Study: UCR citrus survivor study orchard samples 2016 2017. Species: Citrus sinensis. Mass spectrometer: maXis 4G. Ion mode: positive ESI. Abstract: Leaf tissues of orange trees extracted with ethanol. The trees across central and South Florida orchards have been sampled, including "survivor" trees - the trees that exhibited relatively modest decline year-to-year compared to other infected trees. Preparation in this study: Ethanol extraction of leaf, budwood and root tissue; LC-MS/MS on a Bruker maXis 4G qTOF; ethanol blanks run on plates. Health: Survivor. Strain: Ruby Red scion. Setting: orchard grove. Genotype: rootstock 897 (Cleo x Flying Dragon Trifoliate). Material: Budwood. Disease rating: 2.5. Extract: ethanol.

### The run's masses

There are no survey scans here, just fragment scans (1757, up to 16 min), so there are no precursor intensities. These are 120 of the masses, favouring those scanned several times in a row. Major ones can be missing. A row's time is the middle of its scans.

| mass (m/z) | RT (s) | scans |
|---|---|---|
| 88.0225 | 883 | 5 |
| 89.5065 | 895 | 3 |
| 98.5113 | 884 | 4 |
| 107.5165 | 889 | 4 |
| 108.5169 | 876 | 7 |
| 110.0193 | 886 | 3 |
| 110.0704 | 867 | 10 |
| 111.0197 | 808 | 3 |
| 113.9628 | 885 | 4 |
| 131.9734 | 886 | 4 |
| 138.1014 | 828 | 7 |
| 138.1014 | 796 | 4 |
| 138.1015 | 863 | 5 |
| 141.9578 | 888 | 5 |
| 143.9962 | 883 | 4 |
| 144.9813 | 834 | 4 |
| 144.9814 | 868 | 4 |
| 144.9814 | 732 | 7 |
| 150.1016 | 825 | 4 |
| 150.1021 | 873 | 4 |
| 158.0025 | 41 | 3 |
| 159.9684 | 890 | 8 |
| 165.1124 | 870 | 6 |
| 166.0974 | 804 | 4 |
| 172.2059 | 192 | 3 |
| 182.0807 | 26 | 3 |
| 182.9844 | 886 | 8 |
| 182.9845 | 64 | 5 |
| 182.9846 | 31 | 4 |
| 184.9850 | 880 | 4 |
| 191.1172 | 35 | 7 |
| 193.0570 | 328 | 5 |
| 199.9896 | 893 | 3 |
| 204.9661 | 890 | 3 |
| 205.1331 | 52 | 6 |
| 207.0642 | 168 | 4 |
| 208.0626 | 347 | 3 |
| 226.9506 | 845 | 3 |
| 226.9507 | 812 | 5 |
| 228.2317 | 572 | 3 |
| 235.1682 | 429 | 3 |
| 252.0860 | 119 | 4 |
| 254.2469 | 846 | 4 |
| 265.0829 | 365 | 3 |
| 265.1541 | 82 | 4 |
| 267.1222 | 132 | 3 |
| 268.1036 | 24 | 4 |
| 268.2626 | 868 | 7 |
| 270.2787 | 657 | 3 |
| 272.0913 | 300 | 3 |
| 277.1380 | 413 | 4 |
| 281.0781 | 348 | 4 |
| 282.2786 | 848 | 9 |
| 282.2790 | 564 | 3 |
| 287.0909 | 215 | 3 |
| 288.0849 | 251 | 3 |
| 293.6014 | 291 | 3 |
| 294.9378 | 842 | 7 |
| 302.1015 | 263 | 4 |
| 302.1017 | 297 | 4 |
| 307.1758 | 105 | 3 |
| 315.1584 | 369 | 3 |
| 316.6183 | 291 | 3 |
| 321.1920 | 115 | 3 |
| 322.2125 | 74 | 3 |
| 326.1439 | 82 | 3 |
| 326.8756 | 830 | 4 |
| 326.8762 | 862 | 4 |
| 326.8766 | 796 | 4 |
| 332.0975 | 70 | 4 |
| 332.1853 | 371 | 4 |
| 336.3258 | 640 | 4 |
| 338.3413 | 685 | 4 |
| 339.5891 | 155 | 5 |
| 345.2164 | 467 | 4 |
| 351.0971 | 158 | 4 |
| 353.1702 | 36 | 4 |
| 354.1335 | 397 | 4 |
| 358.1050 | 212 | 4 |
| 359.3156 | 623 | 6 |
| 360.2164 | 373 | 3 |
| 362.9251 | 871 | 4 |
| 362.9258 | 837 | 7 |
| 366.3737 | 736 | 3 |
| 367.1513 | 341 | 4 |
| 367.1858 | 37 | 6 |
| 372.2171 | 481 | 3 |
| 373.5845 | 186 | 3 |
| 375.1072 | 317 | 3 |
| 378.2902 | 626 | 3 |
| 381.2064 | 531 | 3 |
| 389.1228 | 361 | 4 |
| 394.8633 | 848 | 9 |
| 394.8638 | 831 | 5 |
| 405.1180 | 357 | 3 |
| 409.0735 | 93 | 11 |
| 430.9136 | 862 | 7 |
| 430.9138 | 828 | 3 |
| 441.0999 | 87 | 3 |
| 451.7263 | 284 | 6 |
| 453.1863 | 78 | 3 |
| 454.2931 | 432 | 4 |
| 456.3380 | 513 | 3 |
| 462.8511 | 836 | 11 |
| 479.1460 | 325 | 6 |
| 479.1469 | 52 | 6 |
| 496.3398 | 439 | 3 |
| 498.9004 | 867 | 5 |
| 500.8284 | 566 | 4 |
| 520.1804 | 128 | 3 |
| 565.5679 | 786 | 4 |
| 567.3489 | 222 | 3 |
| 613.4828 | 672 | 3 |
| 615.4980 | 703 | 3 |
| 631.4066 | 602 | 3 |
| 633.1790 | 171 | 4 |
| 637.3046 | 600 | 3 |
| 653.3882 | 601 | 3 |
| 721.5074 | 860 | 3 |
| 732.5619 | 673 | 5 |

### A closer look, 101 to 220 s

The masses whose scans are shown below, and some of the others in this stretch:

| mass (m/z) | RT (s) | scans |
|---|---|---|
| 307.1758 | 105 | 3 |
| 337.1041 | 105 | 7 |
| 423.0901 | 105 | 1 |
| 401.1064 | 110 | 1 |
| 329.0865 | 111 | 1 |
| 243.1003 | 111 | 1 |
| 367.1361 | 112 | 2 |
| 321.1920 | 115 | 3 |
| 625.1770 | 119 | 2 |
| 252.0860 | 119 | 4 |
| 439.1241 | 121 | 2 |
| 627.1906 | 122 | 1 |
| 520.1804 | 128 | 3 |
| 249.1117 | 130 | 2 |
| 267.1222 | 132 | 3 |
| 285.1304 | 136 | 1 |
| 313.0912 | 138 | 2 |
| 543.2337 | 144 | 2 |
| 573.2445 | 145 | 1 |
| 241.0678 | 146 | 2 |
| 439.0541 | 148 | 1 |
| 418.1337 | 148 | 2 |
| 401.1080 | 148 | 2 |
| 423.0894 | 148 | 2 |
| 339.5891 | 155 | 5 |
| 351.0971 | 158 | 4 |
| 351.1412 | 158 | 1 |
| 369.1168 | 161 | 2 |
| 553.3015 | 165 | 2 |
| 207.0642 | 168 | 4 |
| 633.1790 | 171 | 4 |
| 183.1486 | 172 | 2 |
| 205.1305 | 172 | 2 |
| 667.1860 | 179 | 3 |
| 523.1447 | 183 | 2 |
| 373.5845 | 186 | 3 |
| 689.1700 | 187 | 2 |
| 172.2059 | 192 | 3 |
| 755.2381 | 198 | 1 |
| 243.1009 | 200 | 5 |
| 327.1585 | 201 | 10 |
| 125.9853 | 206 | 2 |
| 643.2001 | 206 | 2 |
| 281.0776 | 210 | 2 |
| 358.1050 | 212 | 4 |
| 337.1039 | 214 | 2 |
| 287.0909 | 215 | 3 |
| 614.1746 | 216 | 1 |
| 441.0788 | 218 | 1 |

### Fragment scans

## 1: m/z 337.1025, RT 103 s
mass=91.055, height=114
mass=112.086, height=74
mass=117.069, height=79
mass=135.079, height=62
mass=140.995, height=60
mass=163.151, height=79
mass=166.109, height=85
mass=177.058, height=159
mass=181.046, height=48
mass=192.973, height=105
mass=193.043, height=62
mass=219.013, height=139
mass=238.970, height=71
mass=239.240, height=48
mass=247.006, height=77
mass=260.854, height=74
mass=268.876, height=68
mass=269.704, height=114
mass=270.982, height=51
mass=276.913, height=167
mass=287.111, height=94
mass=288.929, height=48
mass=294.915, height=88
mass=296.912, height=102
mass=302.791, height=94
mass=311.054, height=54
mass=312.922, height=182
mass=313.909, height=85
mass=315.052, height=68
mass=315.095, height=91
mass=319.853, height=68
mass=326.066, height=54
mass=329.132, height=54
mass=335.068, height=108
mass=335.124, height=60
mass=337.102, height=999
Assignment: Best ion formula, uncertain: C18H18NaO5+. This scan alone may not settle the call.

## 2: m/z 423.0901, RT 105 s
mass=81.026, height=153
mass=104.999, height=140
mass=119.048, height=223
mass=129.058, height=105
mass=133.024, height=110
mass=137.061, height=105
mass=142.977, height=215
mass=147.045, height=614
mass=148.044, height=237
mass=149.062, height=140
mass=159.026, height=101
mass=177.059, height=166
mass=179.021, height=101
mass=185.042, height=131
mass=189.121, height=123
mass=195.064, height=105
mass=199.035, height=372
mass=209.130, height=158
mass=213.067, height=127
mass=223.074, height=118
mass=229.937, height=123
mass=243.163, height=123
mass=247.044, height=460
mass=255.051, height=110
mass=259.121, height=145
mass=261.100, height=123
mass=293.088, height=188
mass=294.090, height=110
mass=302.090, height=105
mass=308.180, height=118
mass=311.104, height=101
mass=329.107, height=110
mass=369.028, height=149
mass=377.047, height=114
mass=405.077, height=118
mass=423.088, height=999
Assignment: C17H20NaO11+; most likely C17H20O11 as [M+Na]+. No structure assigned. This scan alone may not settle the call. Estimated probability 0.78.
Peak formulas, by exact mass:
119.048: C8H7O+
147.045: C9H7O2+
159.026: C4H8NaO5+
185.042: C6H10NaO5+
199.035: C10H8NaO3+
255.051: C11H11O7+
293.088: C11H17O9+
377.047: C15H14NaO10+ (C2H6O lost)
405.077: C17H18NaO10+ (H2O lost)
423.088: C17H20NaO11+ precursor
Structure candidates for C17H20O11 [M+Na]+, most likely first:
COc1cc(C=CC(=O)OC(C(=O)O)C(O)C(OC)C(O)C(=O)O)ccc1O 0.19
none of these 0.81

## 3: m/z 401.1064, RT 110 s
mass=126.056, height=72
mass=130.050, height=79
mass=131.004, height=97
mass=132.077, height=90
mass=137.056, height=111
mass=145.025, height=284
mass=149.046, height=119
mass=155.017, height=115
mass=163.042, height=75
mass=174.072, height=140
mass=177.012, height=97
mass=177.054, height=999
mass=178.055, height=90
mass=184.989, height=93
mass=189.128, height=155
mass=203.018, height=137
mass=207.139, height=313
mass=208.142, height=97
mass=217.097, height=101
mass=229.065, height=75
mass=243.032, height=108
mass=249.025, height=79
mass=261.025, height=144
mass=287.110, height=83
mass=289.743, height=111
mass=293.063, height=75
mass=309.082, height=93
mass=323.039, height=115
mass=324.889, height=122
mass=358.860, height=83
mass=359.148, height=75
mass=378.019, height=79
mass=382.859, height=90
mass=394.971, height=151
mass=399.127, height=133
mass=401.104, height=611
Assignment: Appears at about the same time as scan 2, and together they fit one molecule, C17H20O11, as [M+Na]+ there and [M+H]+ here. That would make the ion C17H21O11+.
Peak formulas, by exact mass:
177.054: C10H9O3+
189.128: C13H17O+
203.018: C7H7O7+
207.139: C13H19O2+
243.032: C6H11O10+
249.025: C8H9O9+
261.025: C9H9O9+
287.110: C13H19O7+
293.063: C14H13O7+
309.082: C11H17O10+ (C6H4O lost)
323.039: C14H11O9+
401.104: C17H21O11+ precursor

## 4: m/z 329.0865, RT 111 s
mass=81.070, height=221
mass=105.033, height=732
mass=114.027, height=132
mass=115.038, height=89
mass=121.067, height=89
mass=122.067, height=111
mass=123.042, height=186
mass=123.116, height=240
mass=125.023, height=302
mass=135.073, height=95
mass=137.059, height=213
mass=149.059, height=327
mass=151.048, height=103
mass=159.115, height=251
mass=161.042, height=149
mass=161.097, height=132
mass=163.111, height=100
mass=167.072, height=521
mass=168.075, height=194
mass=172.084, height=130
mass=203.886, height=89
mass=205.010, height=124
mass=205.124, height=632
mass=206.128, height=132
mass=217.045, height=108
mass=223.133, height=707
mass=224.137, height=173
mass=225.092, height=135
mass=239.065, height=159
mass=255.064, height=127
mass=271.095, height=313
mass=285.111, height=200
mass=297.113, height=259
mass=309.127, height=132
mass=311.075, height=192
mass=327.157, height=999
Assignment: Best ion formula, uncertain: C14H17O9+. This scan alone may not settle the call. Much of the strong signal is not assigned to this ion.

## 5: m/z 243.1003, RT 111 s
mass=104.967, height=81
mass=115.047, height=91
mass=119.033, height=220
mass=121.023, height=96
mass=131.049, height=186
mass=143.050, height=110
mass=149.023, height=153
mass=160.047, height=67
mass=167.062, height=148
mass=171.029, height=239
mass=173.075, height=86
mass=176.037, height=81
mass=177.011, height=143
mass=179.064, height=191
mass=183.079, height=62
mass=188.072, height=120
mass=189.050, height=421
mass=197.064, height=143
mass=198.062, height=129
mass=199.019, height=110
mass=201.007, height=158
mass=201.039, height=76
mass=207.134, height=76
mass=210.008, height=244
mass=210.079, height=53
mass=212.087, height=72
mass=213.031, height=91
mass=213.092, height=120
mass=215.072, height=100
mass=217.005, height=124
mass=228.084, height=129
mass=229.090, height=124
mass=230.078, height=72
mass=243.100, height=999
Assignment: The ion is C15H15O3+. This scan alone may not settle the call. Much of the strong signal is not assigned to this ion.

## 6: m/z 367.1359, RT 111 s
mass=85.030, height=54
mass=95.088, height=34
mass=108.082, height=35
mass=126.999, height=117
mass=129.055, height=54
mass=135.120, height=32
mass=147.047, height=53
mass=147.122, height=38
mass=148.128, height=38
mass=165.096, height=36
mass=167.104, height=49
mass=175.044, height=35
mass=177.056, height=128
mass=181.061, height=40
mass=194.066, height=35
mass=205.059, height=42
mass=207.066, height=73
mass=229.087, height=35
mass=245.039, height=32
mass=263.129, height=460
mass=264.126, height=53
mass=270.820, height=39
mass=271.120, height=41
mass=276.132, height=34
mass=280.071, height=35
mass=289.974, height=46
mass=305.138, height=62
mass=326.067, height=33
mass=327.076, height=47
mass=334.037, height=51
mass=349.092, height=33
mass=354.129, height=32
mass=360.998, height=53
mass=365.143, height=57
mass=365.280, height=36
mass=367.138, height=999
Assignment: Best ion formula, uncertain: C16H24NaO8+. Estimated probability 0.58.
Peak formulas, by exact mass:
126.999: C3H4NaO4+
129.055: C6H9O3+
167.104: C8H16NaO2+
177.056: C10H9O3+
207.066: C11H11O4+
229.087: C14H13O3+
263.129: C15H19O4+
271.120: C13H19O6+ (C3H5NaO2 lost)
305.138: C15H22NaO5+ (CH2O3 lost)
367.138: C16H24NaO8+ precursor

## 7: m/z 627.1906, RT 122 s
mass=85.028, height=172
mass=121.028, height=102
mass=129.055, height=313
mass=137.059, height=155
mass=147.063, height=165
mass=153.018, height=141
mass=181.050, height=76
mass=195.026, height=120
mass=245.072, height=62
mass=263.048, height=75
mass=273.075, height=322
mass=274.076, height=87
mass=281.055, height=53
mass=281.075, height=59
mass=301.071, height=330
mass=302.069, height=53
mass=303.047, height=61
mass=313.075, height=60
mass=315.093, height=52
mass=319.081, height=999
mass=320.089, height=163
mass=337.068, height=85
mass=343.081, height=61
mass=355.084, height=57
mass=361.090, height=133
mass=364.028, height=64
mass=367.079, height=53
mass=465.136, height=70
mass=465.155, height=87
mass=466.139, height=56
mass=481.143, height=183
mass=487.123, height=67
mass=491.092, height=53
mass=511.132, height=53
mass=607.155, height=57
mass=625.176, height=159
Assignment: C28H35O16+; most likely C28H34O16 as [M+H]+. No structure assigned. Estimated probability 0.99.
Peak formulas, by exact mass:
85.028: C4H5O2+
121.028: C7H5O2+
129.055: C6H9O3+
137.059: C8H9O2+
153.018: C7H5O4+
181.050: C9H9O4+
273.075: C15H13O5+
301.071: C16H13O6+
303.047: C15H11O7+
313.075: C10H17O11+
315.093: C10H19O11+
319.081: C16H15O7+
337.068: C19H13O6+
343.081: C18H15O7+
361.090: C18H17O8+
465.136: C22H25O11+
511.132: C19H27O16+
Structure candidates for C28H34O16 [M+H]+, most likely first:
COc1cc(C2Oc3cc(O)cc(O)c3C(=O)C2OC2OC(COC3OC(C)C(O)C(O)C3O)C(O)C(O)C2O)ccc1O 0.19
COc1ccc(C2Oc3cc(OC4OC(CO)C(O)C(O)C4OC4OC(C)C(O)C(O)C4O)cc(O)c3C(=O)C2O)cc1O 0.16
COc1ccc(C2Oc3cc(O)cc(O)c3C(=O)C2OC2OC(COC3OC(C)C(O)C(O)C3O)C(O)C(O)C2O)cc1O 0.04
none of these 0.61

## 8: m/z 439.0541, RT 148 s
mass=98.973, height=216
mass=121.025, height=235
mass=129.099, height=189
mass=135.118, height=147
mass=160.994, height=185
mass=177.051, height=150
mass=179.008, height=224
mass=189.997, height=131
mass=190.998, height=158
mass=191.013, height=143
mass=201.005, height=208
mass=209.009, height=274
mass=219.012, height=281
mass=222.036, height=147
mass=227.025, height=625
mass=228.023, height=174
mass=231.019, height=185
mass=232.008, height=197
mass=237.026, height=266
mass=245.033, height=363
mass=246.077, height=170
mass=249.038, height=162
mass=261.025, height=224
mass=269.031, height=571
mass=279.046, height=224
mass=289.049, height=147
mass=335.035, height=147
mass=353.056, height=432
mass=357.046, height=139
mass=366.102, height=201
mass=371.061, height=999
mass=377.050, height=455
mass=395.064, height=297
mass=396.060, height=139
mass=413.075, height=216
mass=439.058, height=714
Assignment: Neutral losses: CO2 to 395.064, C3H2O3 to 353.056. Low-mass fragments fit 135.118 C10H15+. Formula: undetermined. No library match.

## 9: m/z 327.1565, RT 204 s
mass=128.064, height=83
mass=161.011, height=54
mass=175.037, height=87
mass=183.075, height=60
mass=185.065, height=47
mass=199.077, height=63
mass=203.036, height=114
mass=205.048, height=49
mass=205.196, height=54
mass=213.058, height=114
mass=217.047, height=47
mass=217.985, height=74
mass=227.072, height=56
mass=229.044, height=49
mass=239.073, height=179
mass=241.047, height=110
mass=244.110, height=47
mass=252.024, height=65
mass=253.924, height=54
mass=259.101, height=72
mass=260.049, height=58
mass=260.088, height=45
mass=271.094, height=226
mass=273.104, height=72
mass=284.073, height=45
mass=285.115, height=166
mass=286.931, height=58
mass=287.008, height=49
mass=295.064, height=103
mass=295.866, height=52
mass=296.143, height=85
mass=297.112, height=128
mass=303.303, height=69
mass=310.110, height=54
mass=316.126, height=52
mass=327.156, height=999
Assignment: The ion is C20H23O4+. This scan alone may not settle the call.

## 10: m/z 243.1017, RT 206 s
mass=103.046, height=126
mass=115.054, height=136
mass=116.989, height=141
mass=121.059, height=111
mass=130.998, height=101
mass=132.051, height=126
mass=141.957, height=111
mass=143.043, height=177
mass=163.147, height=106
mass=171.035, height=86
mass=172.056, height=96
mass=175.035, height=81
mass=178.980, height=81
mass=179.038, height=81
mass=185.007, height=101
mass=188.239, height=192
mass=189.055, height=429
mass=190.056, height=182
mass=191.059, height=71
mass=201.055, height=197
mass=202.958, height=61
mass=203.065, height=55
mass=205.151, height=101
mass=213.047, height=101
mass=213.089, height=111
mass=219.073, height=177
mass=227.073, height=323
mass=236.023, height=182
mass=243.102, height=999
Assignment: Best ion formula, uncertain: C15H15O3+. Much of the strong signal is not assigned to this ion.

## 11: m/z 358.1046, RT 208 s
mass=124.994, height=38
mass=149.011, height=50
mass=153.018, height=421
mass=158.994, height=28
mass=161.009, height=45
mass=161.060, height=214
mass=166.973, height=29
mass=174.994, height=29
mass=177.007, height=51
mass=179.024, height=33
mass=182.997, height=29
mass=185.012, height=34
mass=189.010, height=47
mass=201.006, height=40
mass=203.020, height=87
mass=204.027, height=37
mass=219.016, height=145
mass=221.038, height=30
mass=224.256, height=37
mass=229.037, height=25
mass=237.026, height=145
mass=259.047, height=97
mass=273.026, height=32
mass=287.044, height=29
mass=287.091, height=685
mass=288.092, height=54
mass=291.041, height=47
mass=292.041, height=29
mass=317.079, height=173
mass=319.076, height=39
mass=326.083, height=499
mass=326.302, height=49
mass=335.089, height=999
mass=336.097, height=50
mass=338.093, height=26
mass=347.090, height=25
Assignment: Reads as metal adduct ion. Estimated probability 0.55.

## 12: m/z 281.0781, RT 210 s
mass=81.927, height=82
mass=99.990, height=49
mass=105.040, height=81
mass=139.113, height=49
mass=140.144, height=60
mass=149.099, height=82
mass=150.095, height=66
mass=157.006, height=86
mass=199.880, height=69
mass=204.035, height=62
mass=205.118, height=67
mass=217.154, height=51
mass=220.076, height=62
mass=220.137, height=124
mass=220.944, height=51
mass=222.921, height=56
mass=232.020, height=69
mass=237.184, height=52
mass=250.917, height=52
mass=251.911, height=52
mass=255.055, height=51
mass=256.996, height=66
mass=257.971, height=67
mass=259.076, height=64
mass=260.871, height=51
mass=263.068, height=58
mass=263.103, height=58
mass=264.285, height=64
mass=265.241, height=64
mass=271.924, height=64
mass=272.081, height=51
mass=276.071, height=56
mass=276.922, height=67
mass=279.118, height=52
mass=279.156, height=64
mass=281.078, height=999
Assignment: Best ion formula, uncertain: C15H14NaO4+. This ion alone may not settle the call.

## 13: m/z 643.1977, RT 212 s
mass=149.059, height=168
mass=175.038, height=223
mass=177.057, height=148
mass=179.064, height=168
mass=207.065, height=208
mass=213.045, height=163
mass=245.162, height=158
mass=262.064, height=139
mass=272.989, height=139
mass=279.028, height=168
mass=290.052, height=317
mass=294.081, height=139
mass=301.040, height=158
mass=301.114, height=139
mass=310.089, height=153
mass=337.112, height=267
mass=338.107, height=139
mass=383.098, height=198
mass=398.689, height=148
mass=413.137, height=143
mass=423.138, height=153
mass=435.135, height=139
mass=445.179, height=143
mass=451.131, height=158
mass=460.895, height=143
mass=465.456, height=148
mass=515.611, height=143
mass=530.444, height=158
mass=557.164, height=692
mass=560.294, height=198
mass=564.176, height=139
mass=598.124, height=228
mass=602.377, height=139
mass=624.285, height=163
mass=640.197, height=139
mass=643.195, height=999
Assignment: Tentatively COc1cc(C2Oc3c(OC)cc(C=CC(=O)OCC4OC(OC(C)(C)C(=O)O)C(O)C(O)C4O)cc3C2CO)ccc1O or a related isomer (C30H36O14, [M+Na]+). This scan alone may not settle the call. Estimated probability 0.64.
Peak formulas, by exact mass:
149.059: C9H9O2+
207.065: C11H11O4+
272.989: C9H5O10+
301.114: C10H21O10+
413.137: C24H22NaO5+
423.138: C22H24NaO7+
643.195: C30H36NaO14+ precursor

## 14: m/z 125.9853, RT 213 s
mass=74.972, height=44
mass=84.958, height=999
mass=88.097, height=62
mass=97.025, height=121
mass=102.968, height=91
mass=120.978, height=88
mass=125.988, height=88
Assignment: Likely calcium adduct ion: CaC3H4NO2+. Estimated probability 0.89.

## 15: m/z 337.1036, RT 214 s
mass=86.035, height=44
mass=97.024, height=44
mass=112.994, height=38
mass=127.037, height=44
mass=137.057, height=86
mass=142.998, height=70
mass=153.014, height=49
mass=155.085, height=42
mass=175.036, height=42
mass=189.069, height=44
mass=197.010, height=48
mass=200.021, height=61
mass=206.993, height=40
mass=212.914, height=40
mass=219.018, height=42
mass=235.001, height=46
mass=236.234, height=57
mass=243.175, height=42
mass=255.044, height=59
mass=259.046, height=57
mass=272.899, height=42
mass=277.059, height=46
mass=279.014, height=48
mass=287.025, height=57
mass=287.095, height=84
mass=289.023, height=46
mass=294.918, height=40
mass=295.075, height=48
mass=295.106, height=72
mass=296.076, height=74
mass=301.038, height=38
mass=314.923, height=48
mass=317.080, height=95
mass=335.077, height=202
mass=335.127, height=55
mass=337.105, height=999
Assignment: Best ion formula, uncertain: C18H18NaO5+. This ion alone may not settle the call.

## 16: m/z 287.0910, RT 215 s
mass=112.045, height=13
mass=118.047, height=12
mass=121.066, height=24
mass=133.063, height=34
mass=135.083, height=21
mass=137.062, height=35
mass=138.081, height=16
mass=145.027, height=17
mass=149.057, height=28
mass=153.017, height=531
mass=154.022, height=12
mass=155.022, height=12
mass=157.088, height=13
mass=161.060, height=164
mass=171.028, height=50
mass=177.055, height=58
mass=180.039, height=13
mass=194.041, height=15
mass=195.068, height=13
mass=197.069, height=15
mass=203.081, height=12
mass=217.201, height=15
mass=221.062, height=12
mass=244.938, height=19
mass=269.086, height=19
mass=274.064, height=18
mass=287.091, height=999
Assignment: [M+H]+ of C16H14O5, probably isosakuranetin, COc1ccc(C2CC(=O)c3c(O)cc(O)cc3O2)cc1. Estimated probability 0.85. Likely class: Flavonoids.
Peak formulas, by exact mass:
133.063: C9H9O+
153.017: C7H5O4+
161.060: C10H9O2+
171.028: C7H7O5+
177.055: C10H9O3+
287.091: C16H15O5+ precursor
Structure candidates for C16H14O5 [M+H]+, most likely first:
isosakuranetin, COc1ccc(C2CC(=O)c3c(O)cc(O)cc3O2)cc1 0.85
none of these 0.15

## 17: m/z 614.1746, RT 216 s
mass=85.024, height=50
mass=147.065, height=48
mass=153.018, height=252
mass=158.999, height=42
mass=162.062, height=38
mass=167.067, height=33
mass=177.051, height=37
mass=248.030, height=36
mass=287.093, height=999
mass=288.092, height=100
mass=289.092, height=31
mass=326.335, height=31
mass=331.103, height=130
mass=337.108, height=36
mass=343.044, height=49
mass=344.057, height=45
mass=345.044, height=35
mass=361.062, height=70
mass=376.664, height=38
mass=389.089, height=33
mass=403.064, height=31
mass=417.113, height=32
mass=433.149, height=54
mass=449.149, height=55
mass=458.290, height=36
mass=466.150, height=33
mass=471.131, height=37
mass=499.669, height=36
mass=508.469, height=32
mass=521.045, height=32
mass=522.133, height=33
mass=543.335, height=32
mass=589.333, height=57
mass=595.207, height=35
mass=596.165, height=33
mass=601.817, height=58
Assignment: Best ion formula, uncertain: C26H32NO16+. Estimated probability 0.60.
Peak formulas, by exact mass:
147.065: C6H11O4+
153.018: C7H5O4+
288.092: C8H18NO10+
331.103: C14H19O9+
343.044: C17H11O8+
361.062: C10H17O14+
433.149: C22H25O9+

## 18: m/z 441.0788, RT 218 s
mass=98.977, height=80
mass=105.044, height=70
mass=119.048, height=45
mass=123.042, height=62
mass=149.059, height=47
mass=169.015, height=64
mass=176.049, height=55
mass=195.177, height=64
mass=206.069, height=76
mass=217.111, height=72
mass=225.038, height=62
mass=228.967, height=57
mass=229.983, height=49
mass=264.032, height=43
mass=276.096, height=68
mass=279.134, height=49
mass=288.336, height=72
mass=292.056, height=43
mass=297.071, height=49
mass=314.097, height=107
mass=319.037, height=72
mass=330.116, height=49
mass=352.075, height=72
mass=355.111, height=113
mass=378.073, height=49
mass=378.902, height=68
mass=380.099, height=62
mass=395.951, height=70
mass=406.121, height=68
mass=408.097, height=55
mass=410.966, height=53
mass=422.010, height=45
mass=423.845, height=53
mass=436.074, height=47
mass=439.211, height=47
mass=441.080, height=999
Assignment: Best ion formula, uncertain: C20H18NaO10+. This scan alone may not settle the call.

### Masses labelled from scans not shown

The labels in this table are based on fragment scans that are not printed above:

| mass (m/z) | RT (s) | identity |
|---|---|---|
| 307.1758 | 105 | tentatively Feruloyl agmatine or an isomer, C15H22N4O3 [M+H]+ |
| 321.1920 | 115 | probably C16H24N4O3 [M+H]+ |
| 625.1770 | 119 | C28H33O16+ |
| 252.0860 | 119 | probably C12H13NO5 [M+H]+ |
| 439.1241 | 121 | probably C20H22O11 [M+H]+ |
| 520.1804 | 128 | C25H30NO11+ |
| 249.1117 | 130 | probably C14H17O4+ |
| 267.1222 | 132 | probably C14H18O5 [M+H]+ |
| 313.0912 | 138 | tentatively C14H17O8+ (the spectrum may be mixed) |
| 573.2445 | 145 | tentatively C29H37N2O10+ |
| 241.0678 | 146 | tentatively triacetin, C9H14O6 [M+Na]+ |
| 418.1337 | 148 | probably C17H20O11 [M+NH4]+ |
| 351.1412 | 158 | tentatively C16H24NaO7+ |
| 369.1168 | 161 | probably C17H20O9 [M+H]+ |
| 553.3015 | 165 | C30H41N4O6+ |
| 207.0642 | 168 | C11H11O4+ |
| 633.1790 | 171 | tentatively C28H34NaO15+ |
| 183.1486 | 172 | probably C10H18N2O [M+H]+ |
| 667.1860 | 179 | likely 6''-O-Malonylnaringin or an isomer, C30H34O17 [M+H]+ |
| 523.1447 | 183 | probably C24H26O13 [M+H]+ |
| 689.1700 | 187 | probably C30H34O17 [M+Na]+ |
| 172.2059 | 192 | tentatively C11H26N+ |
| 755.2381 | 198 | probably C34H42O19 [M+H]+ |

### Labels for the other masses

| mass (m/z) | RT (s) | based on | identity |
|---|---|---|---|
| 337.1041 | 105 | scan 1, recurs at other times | tentatively C18H18NaO5+ (perhaps background, or a peak's tail) |
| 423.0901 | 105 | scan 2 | probably C17H20O11 [M+Na]+ |
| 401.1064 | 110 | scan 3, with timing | probably [M+H]+ of the molecule that gives 423.0901 (C17H20O11) |
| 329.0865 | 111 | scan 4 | tentatively C14H17O9+ (the spectrum may be mixed) |
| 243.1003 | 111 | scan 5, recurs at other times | probably C15H15O3+ (the spectrum may be mixed) (perhaps background, or a peak's tail) |
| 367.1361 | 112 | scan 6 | tentatively C16H24NaO8+ |
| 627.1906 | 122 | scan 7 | probably C28H34O16 [M+H]+ |
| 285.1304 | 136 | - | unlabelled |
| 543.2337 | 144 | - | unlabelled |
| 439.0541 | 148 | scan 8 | unlabelled |
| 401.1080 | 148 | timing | probably [M+H]+ of the molecule that gives 418.1337 (C17H20O11) |
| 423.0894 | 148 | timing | probably [M+Na]+ of the molecule that gives 418.1337 (C17H20O11) |
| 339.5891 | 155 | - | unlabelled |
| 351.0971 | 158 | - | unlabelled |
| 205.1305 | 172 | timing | probably [M+Na]+ of the molecule that gives 183.1486 (C10H18N2O) |
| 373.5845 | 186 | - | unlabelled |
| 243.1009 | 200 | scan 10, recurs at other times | tentatively C15H15O3+ (the spectrum may be mixed) (perhaps background, or a peak's tail) |
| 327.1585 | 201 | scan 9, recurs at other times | probably C20H23O4+ (perhaps background, or a peak's tail) |
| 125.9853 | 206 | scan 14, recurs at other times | probably a calcium adduct ion (perhaps background, or a peak's tail) |
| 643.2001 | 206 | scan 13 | tentatively COc1cc(C2Oc3c(OC)cc(C=CC(=O)OCC4OC(OC(C)(C)C(=O)O)C(O)C(O)C4O)cc3C2CO)ccc1O or an isomer, C30H36O14 [M+Na]+ |
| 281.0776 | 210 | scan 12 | tentatively C15H14NaO4+ |
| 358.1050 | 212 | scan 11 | probably a metal adduct ion |
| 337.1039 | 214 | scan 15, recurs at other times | tentatively C18H18NaO5+ (perhaps background, or a peak's tail) |
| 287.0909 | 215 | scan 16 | likely isosakuranetin, C16H14O5 [M+H]+ |
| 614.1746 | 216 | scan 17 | tentatively C26H32NO16+ |
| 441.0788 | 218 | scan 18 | tentatively C20H18NaO10+ |

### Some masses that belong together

- At 105 s, 2 masses probably come from one molecule, C17H20O11: 423.0901 [M+Na]+ and 401.1064 [M+H]+.
- At 148 s, 3 masses probably come from one molecule, C17H20O11: 418.1337 [M+NH4]+, 401.1080 [M+H]+ and 423.0894 [M+Na]+.
- At 172 s, 2 masses probably come from one molecule, C10H18N2O: 183.1486 [M+H]+ and 205.1305 [M+Na]+.